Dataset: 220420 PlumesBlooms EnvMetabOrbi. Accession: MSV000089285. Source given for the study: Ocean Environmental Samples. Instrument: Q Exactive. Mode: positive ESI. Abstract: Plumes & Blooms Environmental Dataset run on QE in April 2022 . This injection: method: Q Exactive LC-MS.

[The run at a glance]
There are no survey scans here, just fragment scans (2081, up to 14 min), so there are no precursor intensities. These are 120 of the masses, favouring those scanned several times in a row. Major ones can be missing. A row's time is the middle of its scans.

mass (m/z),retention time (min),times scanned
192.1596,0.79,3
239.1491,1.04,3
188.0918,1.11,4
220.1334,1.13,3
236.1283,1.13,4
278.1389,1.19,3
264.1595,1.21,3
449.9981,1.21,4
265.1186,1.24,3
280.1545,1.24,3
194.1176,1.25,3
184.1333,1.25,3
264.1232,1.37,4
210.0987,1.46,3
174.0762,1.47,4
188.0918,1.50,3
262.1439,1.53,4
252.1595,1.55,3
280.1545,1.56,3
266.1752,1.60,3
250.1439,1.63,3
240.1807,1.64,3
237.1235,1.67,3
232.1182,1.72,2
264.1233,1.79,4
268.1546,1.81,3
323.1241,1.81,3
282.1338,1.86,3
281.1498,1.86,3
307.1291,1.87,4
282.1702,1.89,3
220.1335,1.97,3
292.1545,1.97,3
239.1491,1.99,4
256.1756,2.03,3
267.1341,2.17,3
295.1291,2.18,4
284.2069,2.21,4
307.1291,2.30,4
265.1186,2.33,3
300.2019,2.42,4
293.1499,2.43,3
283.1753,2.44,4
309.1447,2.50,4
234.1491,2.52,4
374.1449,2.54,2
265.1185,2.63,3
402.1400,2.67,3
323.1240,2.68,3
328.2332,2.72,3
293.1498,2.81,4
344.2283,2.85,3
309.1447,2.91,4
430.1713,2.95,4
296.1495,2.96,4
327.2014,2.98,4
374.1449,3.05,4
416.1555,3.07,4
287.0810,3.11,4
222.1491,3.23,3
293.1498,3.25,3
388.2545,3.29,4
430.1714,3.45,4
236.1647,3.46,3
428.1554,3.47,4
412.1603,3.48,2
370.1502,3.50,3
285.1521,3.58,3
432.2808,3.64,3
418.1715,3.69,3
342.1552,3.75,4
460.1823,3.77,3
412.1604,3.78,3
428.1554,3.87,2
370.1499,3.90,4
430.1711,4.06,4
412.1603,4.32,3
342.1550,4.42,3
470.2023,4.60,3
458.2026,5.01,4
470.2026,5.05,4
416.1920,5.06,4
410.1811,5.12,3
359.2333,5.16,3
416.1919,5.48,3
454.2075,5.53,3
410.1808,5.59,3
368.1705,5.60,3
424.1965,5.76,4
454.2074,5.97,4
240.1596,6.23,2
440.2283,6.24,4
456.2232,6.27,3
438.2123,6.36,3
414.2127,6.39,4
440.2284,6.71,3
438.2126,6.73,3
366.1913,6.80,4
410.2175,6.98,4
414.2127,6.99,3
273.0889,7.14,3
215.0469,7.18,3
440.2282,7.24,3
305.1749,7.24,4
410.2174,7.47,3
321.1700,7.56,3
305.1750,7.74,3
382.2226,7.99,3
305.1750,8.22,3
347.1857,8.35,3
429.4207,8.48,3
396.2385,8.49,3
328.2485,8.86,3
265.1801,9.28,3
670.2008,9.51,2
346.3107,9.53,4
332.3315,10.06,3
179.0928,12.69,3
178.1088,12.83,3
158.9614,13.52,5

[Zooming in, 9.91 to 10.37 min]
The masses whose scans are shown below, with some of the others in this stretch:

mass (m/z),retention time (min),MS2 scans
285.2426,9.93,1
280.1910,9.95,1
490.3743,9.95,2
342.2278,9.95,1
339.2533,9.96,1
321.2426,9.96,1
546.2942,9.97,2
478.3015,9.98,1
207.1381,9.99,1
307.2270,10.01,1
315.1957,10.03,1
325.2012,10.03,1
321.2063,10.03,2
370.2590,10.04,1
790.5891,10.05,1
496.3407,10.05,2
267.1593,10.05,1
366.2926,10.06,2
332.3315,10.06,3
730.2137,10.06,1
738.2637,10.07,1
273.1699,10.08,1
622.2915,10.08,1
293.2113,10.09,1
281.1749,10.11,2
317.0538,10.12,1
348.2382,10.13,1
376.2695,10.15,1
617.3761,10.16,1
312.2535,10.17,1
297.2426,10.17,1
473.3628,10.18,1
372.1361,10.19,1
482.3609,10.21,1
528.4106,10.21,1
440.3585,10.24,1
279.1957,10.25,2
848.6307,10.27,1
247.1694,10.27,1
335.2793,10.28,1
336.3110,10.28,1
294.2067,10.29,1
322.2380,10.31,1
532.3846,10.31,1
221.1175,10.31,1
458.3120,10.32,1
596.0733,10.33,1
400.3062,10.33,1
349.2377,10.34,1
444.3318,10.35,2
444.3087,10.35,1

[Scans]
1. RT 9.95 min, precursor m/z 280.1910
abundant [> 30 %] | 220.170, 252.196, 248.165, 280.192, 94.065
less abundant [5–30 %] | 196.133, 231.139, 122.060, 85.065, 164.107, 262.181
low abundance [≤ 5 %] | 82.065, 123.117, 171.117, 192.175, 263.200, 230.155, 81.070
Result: Composition C16H26NO3+; not identified further.
Assigned peaks: 280.192: C16H26NO3+ (precursor); 262.181: C16H24NO2+ (loss of H2O); 252.196: C15H26NO2+ (loss of CO); 248.165: C15H22NO2+ (loss of CH4O); 231.139: C15H19O2+; 220.170: C14H22NO+ (loss of C2H4O2); 196.133: C11H18NO2+ (loss of C5H8O); 192.175: C13H22N+ (loss of C3H4O3); 171.117: C13H15+; 164.107: C10H14NO+; 123.117: C9H15+; 122.060: C7H8NO+; 94.065: C6H8N+; 85.065: C5H9O+; 82.065: C5H8N+

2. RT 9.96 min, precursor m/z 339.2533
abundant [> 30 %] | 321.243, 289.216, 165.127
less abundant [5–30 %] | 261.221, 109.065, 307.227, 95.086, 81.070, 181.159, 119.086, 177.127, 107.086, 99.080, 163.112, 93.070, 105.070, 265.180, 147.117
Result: Ion C20H35O4+, likely [M+H]+ of C20H34O4; structure open.
Assigned peaks: 321.243: C20H33O3+ (loss of H2O); 307.227: C19H31O3+ (loss of CH4O); 289.216: C19H29O2+; 265.180: C16H25O3+ (loss of C4H10O); 261.221: C18H29O+ (loss of C2H6O3); 181.159: C12H21O+; 177.127: C12H17O+; 165.127: C11H17O+; 163.112: C11H15O+; 147.117: C11H15+; 119.086: C9H11+; 109.065: C7H9O+; 107.086: C8H11+; 105.070: C8H9+; 99.080: C6H11O+; 95.086: C7H11+; 93.070: C7H9+; 81.070: C6H9+

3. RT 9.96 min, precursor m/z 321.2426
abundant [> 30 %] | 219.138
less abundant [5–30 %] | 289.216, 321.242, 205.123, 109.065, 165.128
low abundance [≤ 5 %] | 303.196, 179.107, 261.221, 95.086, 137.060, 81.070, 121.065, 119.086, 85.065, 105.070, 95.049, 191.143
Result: Elutes with scan 2, and together they fit one molecule, C20H34O4, as [M+H]+ there and [M+H-H2O]+ here. The ion is then C20H33O3+.
Assigned peaks: 321.242: C20H33O3+ (precursor); 289.216: C19H29O2+ (loss of CH4O); 219.138: C14H19O2+; 205.123: C13H17O2+; 179.107: C11H15O2+; 165.128: C11H17O+; 109.065: C7H9O+

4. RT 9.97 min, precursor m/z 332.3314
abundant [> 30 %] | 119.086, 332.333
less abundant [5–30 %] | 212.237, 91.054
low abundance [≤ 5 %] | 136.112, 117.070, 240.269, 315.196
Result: Composition C23H42N+; not identified further. Likely class: Benzene and substituted derivatives.
Assigned peaks: 332.333: C23H42N+ (precursor); 212.237: C14H30N+; 119.086: C9H11+; 91.054: C7H7+

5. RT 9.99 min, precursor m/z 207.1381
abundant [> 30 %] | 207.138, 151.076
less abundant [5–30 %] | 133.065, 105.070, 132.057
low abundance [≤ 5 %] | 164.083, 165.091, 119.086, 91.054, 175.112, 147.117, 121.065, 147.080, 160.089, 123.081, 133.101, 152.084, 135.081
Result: Composition C13H19O2+; not identified further. A better scan would help confirm this.
Assigned peaks: 207.138: C13H19O2+ (precursor); 175.112: C12H15O+ (loss of CH4O); 165.091: C10H13O2+ (loss of C3H6); 164.083: C10H12O2+•; 151.076: C9H11O2+ (loss of C4H8); 147.117: C11H15+ (loss of C2H4O2); 147.080: C10H11O+ (loss of C3H8O); 135.081: C9H11O+ (loss of C4H8O); 133.101: C10H13+ (loss of C3H6O2); 133.065: C9H9O+ (loss of C4H10O); 132.057: C9H8O+•; 123.081: C8H11O+ (loss of C5H8O); 121.065: C8H9O+ (loss of C5H10O); 119.086: C9H11+ (loss of C4H8O2); 105.070: C8H9+; 91.054: C7H7+

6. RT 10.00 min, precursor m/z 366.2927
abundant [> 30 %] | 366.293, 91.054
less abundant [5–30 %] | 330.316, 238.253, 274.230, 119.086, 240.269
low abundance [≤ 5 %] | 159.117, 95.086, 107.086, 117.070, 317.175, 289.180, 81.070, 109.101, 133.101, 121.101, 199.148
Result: Ion C23H41ClN+, likely [M]+ of C23H41ClN; structure open.
Assigned peaks: 366.293: C23H41ClN+ (precursor); 330.316: C23H40N+ (loss of HCl); 274.230: C16H33ClN+ (loss of C7H8); 240.269: C16H34N+; 238.253: C16H32N+; 159.117: C12H15+; 119.086: C9H11+; 117.070: C9H9+; 107.086: C8H11+; 95.086: C7H11+; 91.054: C7H7+
Ranked candidates for C23H41ClN [M]+: CCCCCCCCCCCCCC(Cl)[N+](C)(C)Cc1ccccc1 (in silico) 0.11; CCCCCCCCCCCCC(Cl)C[N+](C)(C)Cc1ccccc1 (in silico) 0.04; none of these 0.85

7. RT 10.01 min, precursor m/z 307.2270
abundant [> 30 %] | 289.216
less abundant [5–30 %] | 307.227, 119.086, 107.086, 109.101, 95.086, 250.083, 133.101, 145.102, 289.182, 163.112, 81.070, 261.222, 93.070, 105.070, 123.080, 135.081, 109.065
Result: Composition C19H31O3+; not identified further.
Assigned peaks: 307.227: C19H31O3+ (precursor); 289.216: C19H29O2+ (loss of H2O); 261.222: C18H29O+ (loss of CH2O2); 163.112: C11H15O+; 145.102: C11H13+; 135.081: C9H11O+; 133.101: C10H13+; 123.080: C8H11O+; 119.086: C9H11+; 109.101: C8H13+; 109.065: C7H9O+; 107.086: C8H11+; 105.070: C8H9+; 95.086: C7H11+; 93.070: C7H9+; 81.070: C6H9+

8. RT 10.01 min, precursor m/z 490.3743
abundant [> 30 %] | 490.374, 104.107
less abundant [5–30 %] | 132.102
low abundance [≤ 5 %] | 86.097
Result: Likely LDGCC 16:0, CCCCCCCCCCCCCCCC(=O)OCC(O)COC(OCC[N+](C)(C)C)C(=O)[O-] or a close isomer (C26H51NO7, [M+H]+).
Assigned peaks: 490.374: C26H52NO7+ (precursor); 132.102: C6H14NO2+; 104.107: C5H14NO+

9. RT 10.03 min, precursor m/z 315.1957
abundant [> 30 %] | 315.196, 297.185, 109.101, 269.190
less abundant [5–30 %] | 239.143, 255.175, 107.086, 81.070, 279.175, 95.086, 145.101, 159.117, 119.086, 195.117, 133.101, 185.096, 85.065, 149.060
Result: Composition C20H27O3+; not identified further.
Assigned peaks: 315.196: C20H27O3+ (precursor); 297.185: C20H25O2+ (loss of H2O); 279.175: C20H23O+ (loss of 2 H2O); 269.190: C19H25O+ (loss of CH2O2); 255.175: C18H23O+ (loss of C2H4O2); 239.143: C17H19O+ (loss of C3H8O2); 195.117: C15H15+; 185.096: C13H13O+; 159.117: C12H15+; 149.060: C9H9O2+; 145.101: C11H13+; 133.101: C10H13+; 119.086: C9H11+; 109.101: C8H13+; 107.086: C8H11+; 95.086: C7H11+; 85.065: C5H9O+; 81.070: C6H9+

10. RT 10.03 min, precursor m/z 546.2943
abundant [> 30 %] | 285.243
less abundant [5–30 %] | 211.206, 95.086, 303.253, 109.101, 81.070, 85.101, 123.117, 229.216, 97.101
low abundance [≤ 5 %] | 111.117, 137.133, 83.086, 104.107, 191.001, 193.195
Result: Tentatively the lipid SQMG 14:0 (C23H44O11S, [M+NH4]+).
Assigned peaks: 303.253: C17H35O4+; 285.243: C17H33O3+; 229.216: C14H29O2+; 211.206: C14H27O+; 123.117: C9H15+; 111.117: C8H15+; 109.101: C8H13+; 97.101: C7H13+; 95.086: C7H11+; 85.101: C6H13+; 81.070: C6H9+

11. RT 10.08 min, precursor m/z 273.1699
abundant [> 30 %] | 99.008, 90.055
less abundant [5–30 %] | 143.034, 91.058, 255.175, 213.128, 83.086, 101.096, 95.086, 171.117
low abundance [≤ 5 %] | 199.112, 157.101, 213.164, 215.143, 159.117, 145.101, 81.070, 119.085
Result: Ion C14H25O5+, likely [M+H]+ of C14H24O5; structure open.
Assigned peaks: 171.117: C13H15+; 159.117: C12H15+; 157.101: C12H13+; 145.101: C11H13+; 143.034: C6H7O4+; 101.096: C6H13O+; 99.008: C4H3O3+; 95.086: C7H11+; 83.086: C6H11+

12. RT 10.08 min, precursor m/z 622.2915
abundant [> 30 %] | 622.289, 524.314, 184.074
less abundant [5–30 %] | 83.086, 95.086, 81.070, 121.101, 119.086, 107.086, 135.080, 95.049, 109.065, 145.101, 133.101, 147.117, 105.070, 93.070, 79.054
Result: Mass differences fit H3PO4 to 524.314. Small ions: 147.117 C11H15+, 145.101 C11H13+, 133.101 C10H13+, 121.101 C9H13+, 119.086 C9H11+, 109.065 C7H9O+, 107.086 C8H11+, 105.070 C8H9+, 95.086 C7H11+, 95.049 C6H7O+, 93.070 C7H9+, 83.086 C6H11+, 81.070 C6H9+, 79.054 C6H7+. Formula: undetermined. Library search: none.

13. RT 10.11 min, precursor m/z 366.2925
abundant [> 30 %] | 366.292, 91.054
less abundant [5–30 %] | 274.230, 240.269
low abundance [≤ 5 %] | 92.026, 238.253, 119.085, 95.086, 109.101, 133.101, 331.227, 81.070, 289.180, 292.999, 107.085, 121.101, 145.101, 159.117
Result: Ion C23H41ClN+, likely [M]+ of C23H41ClN; structure open. Likely class: Benzene and substituted derivatives.
Assigned peaks: 366.292: C23H41ClN+ (precursor); 274.230: C16H33ClN+ (loss of C7H8); 240.269: C16H34N+; 238.253: C16H32N+; 119.085: C9H11+; 92.026: C3H7ClN+; 91.054: C7H7+
Ranked candidates for C23H41ClN [M]+: CCCCCCCCCCCCCC(Cl)[N+](C)(C)Cc1ccccc1 (in silico) 0.11; CCCCCCCCCCCCC(Cl)C[N+](C)(C)Cc1ccccc1 (in silico) 0.04; none of these 0.85

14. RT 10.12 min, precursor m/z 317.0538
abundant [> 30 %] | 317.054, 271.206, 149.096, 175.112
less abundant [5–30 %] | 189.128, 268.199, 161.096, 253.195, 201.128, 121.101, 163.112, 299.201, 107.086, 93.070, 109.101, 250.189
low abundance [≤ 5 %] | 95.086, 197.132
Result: Small ions: 109.101 C8H13+, 107.086 C8H11+, 95.086 C7H11+, 93.070 C7H9+. Formula: undetermined. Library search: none.

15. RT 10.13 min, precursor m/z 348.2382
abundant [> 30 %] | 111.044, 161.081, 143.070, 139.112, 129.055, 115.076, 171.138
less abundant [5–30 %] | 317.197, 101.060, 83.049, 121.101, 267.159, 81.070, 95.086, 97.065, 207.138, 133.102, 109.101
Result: Ion C17H34NO6+, likely [M+NH4]+ of C17H30O6; structure open.
Assigned peaks: 317.197: C16H29O6+ (loss of CH5N); 267.159: C15H23O4+; 171.138: C10H19O2+; 161.081: C7H13O4+; 143.070: C7H11O3+; 139.112: C9H15O+; 133.102: C10H13+; 129.055: C6H9O3+; 121.101: C9H13+; 115.076: C6H11O2+; 111.044: C6H7O2+; 109.101: C8H13+; 101.060: C5H9O2+; 97.065: C6H9O+; 95.086: C7H11+; 83.049: C5H7O+; 81.070: C6H9+

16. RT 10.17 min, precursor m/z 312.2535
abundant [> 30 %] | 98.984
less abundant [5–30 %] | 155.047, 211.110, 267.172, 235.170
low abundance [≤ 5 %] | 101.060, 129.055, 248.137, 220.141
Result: Tentative composition C18H34NO3+. Another ion of the same compound would help confirm this. Much of the strong signal is not assigned to this ion.

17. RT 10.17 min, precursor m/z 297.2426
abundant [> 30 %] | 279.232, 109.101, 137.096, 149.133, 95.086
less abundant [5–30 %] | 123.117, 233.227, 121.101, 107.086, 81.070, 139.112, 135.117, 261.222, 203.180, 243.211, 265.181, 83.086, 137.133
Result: Ion C18H33O3+, likely [M+H]+ of C18H32O3; structure open.
Assigned peaks: 279.232: C18H31O2+ (loss of H2O); 261.222: C18H29O+ (loss of 2 H2O); 243.211: C18H27+ (loss of 3 H2O); 233.227: C17H29+ (loss of CH2O2 + H2O); 203.180: C15H23+; 149.133: C11H17+; 139.112: C9H15O+; 137.133: C10H17+; 137.096: C9H13O+; 135.117: C10H15+; 123.117: C9H15+; 121.101: C9H13+; 109.101: C8H13+; 107.086: C8H11+; 95.086: C7H11+; 83.086: C6H11+; 81.070: C6H9+

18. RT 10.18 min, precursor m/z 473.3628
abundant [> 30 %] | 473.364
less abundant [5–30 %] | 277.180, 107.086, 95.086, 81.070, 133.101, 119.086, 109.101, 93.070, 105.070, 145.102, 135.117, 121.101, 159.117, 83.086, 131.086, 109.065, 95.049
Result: Composition C30H49O4+; not identified further.
Assigned peaks: 473.364: C30H49O4+ (precursor); 277.180: C17H25O3+; 159.117: C12H15+; 145.102: C11H13+; 135.117: C10H15+; 133.101: C10H13+; 131.086: C10H11+; 121.101: C9H13+; 119.086: C9H11+; 109.101: C8H13+; 109.065: C7H9O+; 107.086: C8H11+; 105.070: C8H9+; 95.086: C7H11+; 95.049: C6H7O+; 93.070: C7H9+; 83.086: C6H11+; 81.070: C6H9+

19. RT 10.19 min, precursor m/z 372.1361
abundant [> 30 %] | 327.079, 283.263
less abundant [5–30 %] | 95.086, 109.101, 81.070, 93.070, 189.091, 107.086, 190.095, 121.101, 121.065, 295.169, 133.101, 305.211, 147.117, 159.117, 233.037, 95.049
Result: Mass differences fit C2H7N to 327.079. Small ions: 159.117 C12H15+, 147.117 C11H15+, 133.101 C10H13+, 121.101 C9H13+, 121.065 C8H9O+, 109.101 C8H13+, 107.086 C8H11+, 95.086 C7H11+, 95.049 C6H7O+, 93.070 C7H9+, 81.070 C6H9+. Formula: undetermined. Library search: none.

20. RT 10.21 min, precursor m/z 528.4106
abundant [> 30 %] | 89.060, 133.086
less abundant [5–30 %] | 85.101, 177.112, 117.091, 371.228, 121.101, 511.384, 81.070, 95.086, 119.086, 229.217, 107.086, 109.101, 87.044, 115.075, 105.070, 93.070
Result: Ion C26H58NO9+, likely [M+NH4]+ of C26H54O9; structure open.
Assigned peaks: 511.384: C26H55O9+ (loss of NH3); 371.228: C16H35O9+; 229.217: C14H29O2+; 177.112: C8H17O4+; 133.086: C6H13O3+; 121.101: C9H13+; 119.086: C9H11+; 117.091: C6H13O2+; 115.075: C6H11O2+; 109.101: C8H13+; 107.086: C8H11+; 105.070: C8H9+; 95.086: C7H11+; 93.070: C7H9+; 89.060: C4H9O2+; 87.044: C4H7O2+; 85.101: C6H13+; 81.070: C6H9+
Ranked candidates for C26H54O9 [M+NH4]+: CCCCCCCCCCOCCOCCOCCOCCOCCOCCOCCOCCO 0.46; CC(C)CCCCCCCOCCOCCOCCOCCOCCOCCOCCOCCO 0.05; none of these 0.49

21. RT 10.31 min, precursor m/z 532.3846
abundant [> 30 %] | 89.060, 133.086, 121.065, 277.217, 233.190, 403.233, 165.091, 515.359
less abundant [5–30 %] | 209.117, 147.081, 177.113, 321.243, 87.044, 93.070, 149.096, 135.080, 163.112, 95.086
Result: Composition C28H54NO8+; not identified further.
Assigned peaks: 515.359: C28H51O8+ (loss of NH3); 403.233: C20H35O8+; 277.217: C18H29O2+; 233.190: C16H25O+; 209.117: C12H17O3+; 165.091: C10H13O2+; 163.112: C11H15O+; 149.096: C10H13O+; 147.081: C10H11O+; 135.080: C9H11O+; 121.065: C8H9O+; 95.086: C7H11+; 93.070: C7H9+; 87.044: C4H7O2+

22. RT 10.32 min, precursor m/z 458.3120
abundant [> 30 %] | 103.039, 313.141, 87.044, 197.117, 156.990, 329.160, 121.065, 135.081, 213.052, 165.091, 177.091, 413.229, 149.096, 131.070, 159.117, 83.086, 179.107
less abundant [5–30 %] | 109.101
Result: Ion C24H44NO7+, likely [M+NH4]+ of C24H40O7; structure open.
Assigned peaks: 329.160: C16H25O7+; 197.117: C11H17O3+; 179.107: C11H15O2+; 177.091: C11H13O2+; 165.091: C10H13O2+; 159.117: C12H15+; 149.096: C10H13O+; 135.081: C9H11O+; 131.070: C6H11O3+; 121.065: C8H9O+; 109.101: C8H13+; 103.039: C4H7O3+; 87.044: C4H7O2+; 83.086: C6H11+

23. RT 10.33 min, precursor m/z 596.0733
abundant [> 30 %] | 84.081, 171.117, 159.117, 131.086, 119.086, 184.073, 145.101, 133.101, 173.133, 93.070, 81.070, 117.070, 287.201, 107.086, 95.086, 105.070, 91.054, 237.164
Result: Ranked ion formulas (unconfirmed): C20H22NO20+ 0.83. Under C20H22NO20+: assigned product ions: 173.133 C13H17+, 171.117 C13H15+, 159.117 C12H15+, 145.101 C11H13+, 133.101 C10H13+, 131.086 C10H11+, 119.086 C9H11+, 117.070 C9H9+, 107.086 C8H11+, 105.070 C8H9+, 95.086 C7H11+, 93.070 C7H9+, 91.054 C7H7+, 84.081 C5H10N+, 81.070 C6H9+. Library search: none.

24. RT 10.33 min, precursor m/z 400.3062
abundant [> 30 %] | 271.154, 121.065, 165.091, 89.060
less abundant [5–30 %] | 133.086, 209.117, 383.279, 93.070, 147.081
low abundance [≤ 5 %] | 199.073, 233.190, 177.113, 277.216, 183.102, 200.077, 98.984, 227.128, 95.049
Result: Likely Triton X-45(n=4), CC(C)(C)CC(C)(C)c1ccc(OCCOCCOCCOCCO)cc1 (C22H38O5, [M+NH4]+).
Assigned peaks: 383.279: C22H39O5+ (loss of NH3); 271.154: C14H23O5+ from *c1ccc(OCCOCCOCCOCCO)cc1; 209.117: C12H17O3+; 165.091: C10H13O2+; 147.081: C10H11O+; 121.065: C8H9O+; 93.070: C7H9+
Ranked candidates for C22H38O5 [M+NH4]+: Triton X-45(n=4), CC(C)(C)CC(C)(C)c1ccc(OCCOCCOCCOCCO)cc1 0.79; none of these 0.21

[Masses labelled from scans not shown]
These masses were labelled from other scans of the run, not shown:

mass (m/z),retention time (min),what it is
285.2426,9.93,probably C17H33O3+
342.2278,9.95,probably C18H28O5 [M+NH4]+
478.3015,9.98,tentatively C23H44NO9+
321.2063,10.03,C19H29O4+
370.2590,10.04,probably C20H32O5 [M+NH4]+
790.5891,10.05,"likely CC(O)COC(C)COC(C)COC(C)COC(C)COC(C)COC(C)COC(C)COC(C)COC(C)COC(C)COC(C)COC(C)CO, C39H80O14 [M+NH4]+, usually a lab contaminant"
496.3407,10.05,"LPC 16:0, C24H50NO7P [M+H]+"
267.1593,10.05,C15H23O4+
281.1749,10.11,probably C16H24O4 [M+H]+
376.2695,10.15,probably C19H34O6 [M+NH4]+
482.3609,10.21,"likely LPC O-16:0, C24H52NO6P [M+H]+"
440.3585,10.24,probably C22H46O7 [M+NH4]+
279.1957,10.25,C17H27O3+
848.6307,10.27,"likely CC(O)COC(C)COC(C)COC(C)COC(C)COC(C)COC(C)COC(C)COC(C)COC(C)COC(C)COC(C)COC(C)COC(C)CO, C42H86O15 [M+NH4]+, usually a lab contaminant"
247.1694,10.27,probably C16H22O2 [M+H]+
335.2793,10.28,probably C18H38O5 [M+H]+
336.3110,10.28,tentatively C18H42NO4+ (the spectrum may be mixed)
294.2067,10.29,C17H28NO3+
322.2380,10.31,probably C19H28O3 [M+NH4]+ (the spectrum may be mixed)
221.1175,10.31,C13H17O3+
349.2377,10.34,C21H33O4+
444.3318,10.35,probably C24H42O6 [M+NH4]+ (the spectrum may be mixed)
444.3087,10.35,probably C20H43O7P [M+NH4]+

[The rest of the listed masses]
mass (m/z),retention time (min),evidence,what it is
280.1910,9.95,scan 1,C16H26NO3+
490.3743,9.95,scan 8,"likely LDGCC 16:0 or an isomer, C26H51NO7 [M+H]+"
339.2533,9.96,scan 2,probably C20H34O4 [M+H]+
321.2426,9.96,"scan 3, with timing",probably [M+H-H2O]+ of the molecule that gives 339.2533 (C20H34O4)
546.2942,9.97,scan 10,"tentatively SQMG 14:0, C23H44O11S [M+NH4]+"
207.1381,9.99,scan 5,probably C13H19O2+
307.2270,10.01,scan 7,C19H31O3+
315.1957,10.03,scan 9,C20H27O3+
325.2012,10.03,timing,probably [M+H]+ of the molecule that gives 342.2278 (C18H28O5)
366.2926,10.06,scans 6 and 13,probably C23H41ClN [M]+
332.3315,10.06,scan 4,C23H42N+
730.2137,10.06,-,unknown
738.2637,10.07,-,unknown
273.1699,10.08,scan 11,probably C14H24O5 [M+H]+
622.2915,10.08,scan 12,unknown
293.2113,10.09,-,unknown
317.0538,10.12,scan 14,unknown
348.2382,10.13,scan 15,probably C17H30O6 [M+NH4]+
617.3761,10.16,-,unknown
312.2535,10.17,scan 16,tentatively C18H34NO3+ (the spectrum may be mixed)
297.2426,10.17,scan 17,probably C18H32O3 [M+H]+
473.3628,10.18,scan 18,C30H49O4+
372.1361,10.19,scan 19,unknown
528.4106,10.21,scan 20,probably C26H54O9 [M+NH4]+
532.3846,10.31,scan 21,C28H54NO8+
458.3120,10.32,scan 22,probably C24H40O7 [M+NH4]+
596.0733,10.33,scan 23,unknown
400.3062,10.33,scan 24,"likely Triton X-45(n=4), C22H38O5 [M+NH4]+, usually a lab contaminant"

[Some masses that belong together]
- At 9.95 min, 2 masses probably come from one molecule, C18H28O5: 342.2278 [M+NH4]+ and 325.2012 [M+H]+.
- At 9.96 min, 2 masses probably come from one molecule, C20H34O4: 339.2533 [M+H]+ and 321.2426 [M+H-H2O]+.